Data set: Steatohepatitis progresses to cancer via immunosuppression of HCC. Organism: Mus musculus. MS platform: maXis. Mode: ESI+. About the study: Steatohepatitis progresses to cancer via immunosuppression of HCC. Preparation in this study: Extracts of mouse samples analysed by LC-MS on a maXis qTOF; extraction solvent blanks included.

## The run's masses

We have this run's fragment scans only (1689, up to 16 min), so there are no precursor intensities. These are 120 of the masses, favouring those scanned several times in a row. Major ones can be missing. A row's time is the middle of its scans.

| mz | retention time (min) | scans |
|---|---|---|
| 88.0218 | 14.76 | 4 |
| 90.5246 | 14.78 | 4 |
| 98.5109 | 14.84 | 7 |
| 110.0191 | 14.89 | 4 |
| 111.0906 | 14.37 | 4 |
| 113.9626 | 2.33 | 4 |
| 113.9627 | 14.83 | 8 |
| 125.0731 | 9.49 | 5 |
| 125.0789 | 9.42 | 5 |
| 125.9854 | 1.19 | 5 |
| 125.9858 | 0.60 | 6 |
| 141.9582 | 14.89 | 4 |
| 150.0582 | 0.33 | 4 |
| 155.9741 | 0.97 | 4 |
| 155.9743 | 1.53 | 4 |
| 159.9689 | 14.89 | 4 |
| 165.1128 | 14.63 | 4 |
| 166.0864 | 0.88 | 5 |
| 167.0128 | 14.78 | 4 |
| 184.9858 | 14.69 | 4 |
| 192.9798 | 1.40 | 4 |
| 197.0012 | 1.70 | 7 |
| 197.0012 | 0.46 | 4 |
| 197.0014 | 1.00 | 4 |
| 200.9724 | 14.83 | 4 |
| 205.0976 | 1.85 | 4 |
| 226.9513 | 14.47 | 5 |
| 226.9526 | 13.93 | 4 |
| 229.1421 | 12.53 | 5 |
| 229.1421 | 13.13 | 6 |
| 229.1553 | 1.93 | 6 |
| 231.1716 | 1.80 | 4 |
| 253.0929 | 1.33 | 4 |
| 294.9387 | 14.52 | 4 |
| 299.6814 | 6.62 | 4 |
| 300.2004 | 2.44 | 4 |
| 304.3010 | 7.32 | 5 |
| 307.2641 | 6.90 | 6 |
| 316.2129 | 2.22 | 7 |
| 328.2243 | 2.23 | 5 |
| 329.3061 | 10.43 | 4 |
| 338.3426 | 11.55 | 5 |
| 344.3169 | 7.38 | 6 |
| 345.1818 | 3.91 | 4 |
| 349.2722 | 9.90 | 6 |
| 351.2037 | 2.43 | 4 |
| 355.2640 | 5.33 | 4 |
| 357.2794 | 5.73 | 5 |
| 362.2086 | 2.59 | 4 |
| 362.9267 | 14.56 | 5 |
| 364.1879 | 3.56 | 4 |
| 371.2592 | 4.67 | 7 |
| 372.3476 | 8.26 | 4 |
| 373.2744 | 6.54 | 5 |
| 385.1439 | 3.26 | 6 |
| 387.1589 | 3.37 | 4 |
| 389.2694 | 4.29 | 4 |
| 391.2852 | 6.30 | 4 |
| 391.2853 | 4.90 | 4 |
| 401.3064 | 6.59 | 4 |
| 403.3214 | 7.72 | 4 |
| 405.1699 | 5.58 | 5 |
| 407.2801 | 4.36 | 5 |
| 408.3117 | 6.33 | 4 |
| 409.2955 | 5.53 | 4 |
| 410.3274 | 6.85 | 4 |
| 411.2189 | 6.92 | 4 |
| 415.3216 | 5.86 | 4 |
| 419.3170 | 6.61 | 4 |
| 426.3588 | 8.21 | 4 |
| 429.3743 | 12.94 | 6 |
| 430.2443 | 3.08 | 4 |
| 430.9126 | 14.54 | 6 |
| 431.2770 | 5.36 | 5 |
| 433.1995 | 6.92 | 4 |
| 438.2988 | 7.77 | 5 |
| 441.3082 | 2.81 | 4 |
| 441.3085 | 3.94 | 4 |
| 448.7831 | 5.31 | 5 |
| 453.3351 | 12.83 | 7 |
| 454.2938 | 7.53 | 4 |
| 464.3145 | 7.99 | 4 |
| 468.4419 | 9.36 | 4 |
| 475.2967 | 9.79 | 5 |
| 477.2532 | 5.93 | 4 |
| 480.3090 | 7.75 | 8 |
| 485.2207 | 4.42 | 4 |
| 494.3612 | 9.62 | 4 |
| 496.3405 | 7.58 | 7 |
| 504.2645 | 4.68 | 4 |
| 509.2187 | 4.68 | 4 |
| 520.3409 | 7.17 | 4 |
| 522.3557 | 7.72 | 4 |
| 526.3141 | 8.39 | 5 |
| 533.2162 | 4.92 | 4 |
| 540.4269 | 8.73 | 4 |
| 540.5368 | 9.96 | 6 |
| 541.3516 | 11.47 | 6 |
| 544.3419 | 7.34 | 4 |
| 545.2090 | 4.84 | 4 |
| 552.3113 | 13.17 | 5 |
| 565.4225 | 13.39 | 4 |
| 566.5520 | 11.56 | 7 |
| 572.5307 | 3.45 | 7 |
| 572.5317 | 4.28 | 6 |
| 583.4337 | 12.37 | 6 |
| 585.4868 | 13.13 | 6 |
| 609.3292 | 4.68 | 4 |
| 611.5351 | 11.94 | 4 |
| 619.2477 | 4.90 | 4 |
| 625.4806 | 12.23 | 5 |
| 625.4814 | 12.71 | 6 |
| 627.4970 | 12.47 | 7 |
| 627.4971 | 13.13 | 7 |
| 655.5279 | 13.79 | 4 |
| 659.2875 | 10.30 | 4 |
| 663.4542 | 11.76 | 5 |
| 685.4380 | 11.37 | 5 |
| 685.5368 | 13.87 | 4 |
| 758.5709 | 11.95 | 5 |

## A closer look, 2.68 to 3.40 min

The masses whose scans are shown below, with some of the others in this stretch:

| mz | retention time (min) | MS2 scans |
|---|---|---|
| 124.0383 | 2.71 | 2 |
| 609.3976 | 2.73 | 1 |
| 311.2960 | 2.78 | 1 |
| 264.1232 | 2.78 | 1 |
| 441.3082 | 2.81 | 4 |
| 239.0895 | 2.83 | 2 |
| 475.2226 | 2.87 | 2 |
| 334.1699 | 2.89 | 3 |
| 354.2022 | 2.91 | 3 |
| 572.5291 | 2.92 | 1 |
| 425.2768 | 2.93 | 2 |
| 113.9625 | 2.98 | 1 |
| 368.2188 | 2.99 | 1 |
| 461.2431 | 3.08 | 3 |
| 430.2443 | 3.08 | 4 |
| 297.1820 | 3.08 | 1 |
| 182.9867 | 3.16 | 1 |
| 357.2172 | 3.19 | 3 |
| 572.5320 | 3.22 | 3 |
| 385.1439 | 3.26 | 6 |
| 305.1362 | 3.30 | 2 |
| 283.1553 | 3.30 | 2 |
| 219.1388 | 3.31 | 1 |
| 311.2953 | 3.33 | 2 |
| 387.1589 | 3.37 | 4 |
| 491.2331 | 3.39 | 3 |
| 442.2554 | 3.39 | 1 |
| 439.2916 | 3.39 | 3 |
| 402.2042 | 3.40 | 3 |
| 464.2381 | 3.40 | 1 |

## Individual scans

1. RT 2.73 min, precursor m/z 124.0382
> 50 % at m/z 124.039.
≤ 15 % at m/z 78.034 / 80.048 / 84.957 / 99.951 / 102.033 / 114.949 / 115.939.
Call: Ion formula probably C6H6NO2+. A better scan would help confirm this.

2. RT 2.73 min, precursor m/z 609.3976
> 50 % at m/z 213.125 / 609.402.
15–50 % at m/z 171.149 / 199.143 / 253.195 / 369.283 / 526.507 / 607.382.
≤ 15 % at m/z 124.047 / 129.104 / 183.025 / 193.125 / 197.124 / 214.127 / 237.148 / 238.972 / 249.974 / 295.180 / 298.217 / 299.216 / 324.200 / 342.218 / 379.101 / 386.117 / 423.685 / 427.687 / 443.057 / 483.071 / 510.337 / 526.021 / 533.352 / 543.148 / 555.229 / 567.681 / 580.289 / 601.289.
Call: Ion C30H53N6O7+, likely [M+H]+ of C30H52N6O7; structure open. A better scan would help confirm this.
Peak formulas, by exact mass: 129.104 C6H13N2O+; 171.149 C9H19N2O+; 197.124 C5H17N4O4+; 199.143 C10H19N2O2+; 213.125 C10H17N2O3+; 253.195 C19H25+; 295.180 C19H23N2O+; 298.217 C20H28NO+; 299.216 C13H27N6O2+; 342.218 C20H28N3O2+; 609.402 precursor

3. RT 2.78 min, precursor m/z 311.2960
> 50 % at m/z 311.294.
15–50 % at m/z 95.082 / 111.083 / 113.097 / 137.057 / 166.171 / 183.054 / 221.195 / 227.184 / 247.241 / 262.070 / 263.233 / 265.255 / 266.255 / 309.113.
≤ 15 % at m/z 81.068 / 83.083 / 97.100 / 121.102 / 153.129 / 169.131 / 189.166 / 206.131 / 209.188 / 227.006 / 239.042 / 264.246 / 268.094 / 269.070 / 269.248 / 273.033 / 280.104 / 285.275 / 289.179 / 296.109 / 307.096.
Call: Ion formula probably C20H39O2+. A better scan would help confirm this. Some main peaks are unassigned, so the spectrum may be mixed.

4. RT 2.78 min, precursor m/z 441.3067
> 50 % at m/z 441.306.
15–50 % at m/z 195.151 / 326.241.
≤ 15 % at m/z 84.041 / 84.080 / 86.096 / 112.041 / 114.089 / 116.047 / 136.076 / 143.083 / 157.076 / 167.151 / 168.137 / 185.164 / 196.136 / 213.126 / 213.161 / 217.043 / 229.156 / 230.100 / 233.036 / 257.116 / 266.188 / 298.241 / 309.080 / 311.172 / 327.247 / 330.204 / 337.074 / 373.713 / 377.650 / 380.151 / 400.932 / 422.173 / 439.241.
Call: Ion C22H41N4O5+, likely [M+H]+ of C22H40N4O5; structure open. A better scan would help confirm this.
Peak formulas, by exact mass: 84.080 C5H10N+; 86.096 C5H12N+; 136.076 C8H10NO+; 143.083 C6H11N2O2+; 157.076 C10H9N2+; 168.137 C10H18NO+; 185.164 C10H21N2O+; 213.126 C15H17O+; 213.161 C11H21N2O2+; 229.156 C11H21N2O3+; 311.172 C14H23N4O4+; 326.241 C17H32N3O3+; 441.306 precursor

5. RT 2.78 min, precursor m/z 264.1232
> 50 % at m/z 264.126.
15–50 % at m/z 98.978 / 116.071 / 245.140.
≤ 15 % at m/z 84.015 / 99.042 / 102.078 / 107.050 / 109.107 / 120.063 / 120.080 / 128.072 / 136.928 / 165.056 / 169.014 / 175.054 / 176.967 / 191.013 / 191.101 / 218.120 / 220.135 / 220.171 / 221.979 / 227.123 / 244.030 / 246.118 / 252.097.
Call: Ion C14H18NO4+, likely [M+H]+ of C14H17NO4; structure open.

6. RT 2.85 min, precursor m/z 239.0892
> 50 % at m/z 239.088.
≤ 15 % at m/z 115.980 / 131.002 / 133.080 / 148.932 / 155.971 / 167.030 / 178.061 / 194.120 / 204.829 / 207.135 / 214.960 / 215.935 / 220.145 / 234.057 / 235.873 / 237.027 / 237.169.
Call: Ion formula probably C10H16NaO5+. This ion alone may not settle the call.

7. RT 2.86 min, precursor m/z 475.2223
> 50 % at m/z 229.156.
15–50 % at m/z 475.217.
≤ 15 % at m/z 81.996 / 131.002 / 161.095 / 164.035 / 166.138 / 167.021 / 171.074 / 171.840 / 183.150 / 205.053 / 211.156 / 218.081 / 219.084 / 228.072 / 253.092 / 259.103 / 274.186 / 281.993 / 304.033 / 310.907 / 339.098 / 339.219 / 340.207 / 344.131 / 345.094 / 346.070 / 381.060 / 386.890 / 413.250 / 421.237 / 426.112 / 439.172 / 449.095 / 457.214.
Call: Ion C20H35N4O7S+, likely [M+H]+ of C20H34N4O7S; structure open. A better scan would help confirm this.
Peak formulas, by exact mass: 183.150 C10H19N2O+; 211.156 C10H19N4O+; 218.081 C12H12NO3+; 274.186 C14H28NO2S+; 339.098 C10H19N4O7S+; 346.070 C12H16N3O7S+; 457.214 C20H33N4O6S+ loss of H2O; 475.217 precursor
Chance of each structure for C20H34N4O7S [M+H]+: CCC(C)C(NC(=O)C1CCCN1C(=O)C(CCSC)NC(=O)C(N)CC(=O)O)C(=O)O (in silico): 8%; CSCCC(NC(=O)C(N)CC(=O)O)C(=O)N1CCCC1C(=O)NC(CC(C)C)C(=O)O (in silico): 3%; other: 89%

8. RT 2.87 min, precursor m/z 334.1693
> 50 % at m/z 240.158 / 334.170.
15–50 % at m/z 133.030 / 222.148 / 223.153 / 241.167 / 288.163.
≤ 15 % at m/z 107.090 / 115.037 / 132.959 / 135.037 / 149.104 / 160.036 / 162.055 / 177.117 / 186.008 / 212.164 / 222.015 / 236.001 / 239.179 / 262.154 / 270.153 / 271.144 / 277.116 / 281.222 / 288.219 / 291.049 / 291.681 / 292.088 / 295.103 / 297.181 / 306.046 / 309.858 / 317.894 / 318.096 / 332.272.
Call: Ion C15H28NO5S+, likely [M+H]+ of C15H27NO5S; structure open. Likely class: Carboxylic acids and derivatives. A better scan would help confirm this.
Peak formulas, by exact mass: 132.959 C3HO4S+; 133.030 C5H9O2S+; 162.055 C9H8NO2+; 212.164 C12H22NO2+; 222.148 C13H20NO2+; 240.158 C13H22NO3+ loss of C2H6O2S; 270.153 C14H24NO2S+ loss of CH2O2 + H2O; 288.163 C14H26NO3S+ loss of CH2O2; 334.170 precursor
Chance of each structure for C15H27NO5S [M+H]+: CSCCC(NC(=O)CCCCCCCCC(=O)O)C(=O)O (in silico): 13%; other: 87%

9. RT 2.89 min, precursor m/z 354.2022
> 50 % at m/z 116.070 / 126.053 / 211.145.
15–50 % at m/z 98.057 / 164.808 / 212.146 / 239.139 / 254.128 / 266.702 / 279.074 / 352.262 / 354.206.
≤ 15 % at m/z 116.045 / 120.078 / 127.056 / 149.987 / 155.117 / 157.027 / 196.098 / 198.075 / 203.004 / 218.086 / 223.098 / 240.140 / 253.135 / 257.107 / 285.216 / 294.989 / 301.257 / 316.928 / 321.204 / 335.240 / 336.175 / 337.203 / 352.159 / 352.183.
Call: Ion formula probably C17H28N3O5+.
Peak formulas, by exact mass: 116.045 C3H6N3O2+; 116.070 C5H10NO2+; 126.053 C6H8NO2+; 155.117 C8H15N2O+; 196.098 C10H14NO3+; 198.075 C9H12NO4+; 211.145 C11H19N2O2+; 239.139 C12H19N2O3+; 253.135 C16H17N2O+; 254.128 C15H16N3O+; 354.206 precursor

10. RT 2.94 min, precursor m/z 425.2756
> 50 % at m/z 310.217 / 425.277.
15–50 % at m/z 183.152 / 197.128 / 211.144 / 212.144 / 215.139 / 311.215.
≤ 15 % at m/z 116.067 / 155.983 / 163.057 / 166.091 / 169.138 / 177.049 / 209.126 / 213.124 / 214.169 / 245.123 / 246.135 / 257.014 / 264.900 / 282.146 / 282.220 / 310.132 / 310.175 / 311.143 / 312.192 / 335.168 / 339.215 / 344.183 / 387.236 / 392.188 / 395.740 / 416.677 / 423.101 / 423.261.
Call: Ion formula probably C21H37N4O5+.
Peak formulas, by exact mass: 177.049 C5H9N2O5+; 197.128 C10H17N2O2+; 211.144 C11H19N2O2+; 213.124 C10H17N2O3+; 215.139 C10H19N2O3+; 245.123 C9H17N4O4+; 246.135 C11H20NO5+; 282.220 C20H28N+; 310.175 C15H24N3O4+; 312.192 C15H26N3O4+; 425.277 precursor

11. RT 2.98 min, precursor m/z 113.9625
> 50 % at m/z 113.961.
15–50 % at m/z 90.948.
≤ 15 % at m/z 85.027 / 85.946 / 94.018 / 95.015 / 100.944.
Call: Reads as inorganic or metal-containing ion.

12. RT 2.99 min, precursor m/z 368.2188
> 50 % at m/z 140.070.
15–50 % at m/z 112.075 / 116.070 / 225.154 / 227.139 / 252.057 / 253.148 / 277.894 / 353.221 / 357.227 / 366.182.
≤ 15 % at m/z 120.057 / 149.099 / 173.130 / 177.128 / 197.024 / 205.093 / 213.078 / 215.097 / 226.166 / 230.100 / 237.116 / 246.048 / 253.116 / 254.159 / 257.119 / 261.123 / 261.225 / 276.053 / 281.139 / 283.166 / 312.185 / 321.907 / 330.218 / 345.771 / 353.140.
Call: Ion formula probably C18H30N3O5+.
Peak formulas, by exact mass: 112.075 C6H10NO+; 116.070 C5H10NO2+; 120.057 C6H6N3+; 140.070 C7H10NO2+; 173.130 C8H17N2O2+; 177.128 C12H17O+; 213.078 C10H13O5+; 227.139 C11H19N2O3+; 230.100 C10H16NO5+; 253.116 C12H17N2O4+; 257.119 C16H17O3+; 281.139 C15H21O5+ loss of C3H9N3; 283.166 C14H23N2O4+ loss of C4H7NO

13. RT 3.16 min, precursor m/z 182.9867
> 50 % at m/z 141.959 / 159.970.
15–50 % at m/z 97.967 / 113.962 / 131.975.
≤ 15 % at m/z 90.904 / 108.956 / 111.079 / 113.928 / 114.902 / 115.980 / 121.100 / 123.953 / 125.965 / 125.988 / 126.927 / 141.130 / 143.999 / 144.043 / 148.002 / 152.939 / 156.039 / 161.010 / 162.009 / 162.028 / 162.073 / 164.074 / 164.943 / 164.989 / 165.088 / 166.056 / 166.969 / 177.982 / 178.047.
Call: Reads as inorganic or metal-containing ion.

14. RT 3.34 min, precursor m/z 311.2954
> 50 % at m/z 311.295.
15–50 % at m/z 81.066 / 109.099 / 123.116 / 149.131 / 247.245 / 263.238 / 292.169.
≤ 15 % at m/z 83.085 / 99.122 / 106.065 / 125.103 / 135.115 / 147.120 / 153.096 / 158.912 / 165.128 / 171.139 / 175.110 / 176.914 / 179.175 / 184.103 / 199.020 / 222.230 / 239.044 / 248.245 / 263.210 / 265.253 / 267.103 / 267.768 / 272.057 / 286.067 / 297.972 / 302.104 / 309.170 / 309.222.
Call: Ion formula probably C20H39O2+.

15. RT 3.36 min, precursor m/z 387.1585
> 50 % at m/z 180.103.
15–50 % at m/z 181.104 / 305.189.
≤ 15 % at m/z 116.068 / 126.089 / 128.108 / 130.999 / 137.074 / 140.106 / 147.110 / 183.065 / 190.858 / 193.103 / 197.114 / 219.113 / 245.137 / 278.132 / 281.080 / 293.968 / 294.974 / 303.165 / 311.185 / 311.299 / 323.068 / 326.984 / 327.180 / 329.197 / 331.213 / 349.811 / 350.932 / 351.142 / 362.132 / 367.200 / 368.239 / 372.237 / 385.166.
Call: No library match. Ranked ion formulas (unconfirmed): C20H24ClN4O2+, score 0.29.

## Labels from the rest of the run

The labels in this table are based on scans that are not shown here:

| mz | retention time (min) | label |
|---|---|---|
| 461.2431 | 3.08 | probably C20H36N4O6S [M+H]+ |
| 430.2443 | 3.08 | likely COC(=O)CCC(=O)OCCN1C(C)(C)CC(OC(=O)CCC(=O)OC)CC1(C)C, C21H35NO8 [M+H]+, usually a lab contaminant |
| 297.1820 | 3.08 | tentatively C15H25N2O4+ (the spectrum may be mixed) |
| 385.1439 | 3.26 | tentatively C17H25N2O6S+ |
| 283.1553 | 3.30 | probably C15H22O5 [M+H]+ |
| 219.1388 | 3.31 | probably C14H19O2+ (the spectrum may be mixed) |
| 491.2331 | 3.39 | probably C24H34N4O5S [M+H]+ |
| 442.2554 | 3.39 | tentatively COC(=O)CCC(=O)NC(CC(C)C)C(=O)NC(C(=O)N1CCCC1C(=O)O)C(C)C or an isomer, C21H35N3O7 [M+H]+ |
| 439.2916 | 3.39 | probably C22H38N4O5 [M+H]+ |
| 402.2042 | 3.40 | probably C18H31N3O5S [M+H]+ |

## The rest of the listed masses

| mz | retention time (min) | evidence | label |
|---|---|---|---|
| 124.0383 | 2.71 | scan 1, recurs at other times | tentatively C6H6NO2+ (perhaps background, or a peak's tail) |
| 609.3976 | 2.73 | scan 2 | probably C30H52N6O7 [M+H]+ |
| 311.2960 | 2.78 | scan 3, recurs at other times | tentatively C20H39O2+ (the spectrum may be mixed) (perhaps background, or a peak's tail) |
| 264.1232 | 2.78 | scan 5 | probably C14H17NO4 [M+H]+ |
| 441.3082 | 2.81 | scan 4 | probably C22H40N4O5 [M+H]+ |
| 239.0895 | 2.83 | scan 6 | tentatively C10H16NaO5+ |
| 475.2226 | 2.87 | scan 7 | probably C20H34N4O7S [M+H]+ |
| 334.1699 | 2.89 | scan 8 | probably C15H27NO5S [M+H]+ |
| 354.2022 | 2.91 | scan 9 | tentatively C17H28N3O5+ |
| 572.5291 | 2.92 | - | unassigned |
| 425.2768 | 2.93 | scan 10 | tentatively C21H37N4O5+ |
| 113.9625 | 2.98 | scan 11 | probably an inorganic or metal-containing ion |
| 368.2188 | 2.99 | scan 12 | tentatively C18H30N3O5+ |
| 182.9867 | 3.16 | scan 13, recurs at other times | probably an inorganic or metal-containing ion (perhaps background, or a peak's tail) |
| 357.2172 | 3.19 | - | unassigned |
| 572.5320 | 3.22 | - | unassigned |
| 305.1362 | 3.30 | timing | probably [M+Na]+ of the molecule that gives 283.1553 (C15H22O5) |
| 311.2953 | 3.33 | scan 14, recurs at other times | tentatively C20H39O2+ (perhaps background, or a peak's tail) |
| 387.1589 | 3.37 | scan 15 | unassigned |
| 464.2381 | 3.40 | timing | probably [M+Na]+ of the molecule that gives 442.2554 (C21H35N3O7) |

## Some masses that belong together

- At 3.30 min, 2 masses probably come from one molecule, C15H22O5: 283.1553 [M+H]+ and 305.1362 [M+Na]+.
- At 3.39 min, 2 masses probably come from one molecule, tentatively COC(=O)CCC(=O)NC(CC(C)C)C(=O)NC(C(=O)N1CCCC1C(=O)O)C(C)C or an isomer (C21H35N3O7): 442.2554 [M+H]+ and 464.2381 [M+Na]+.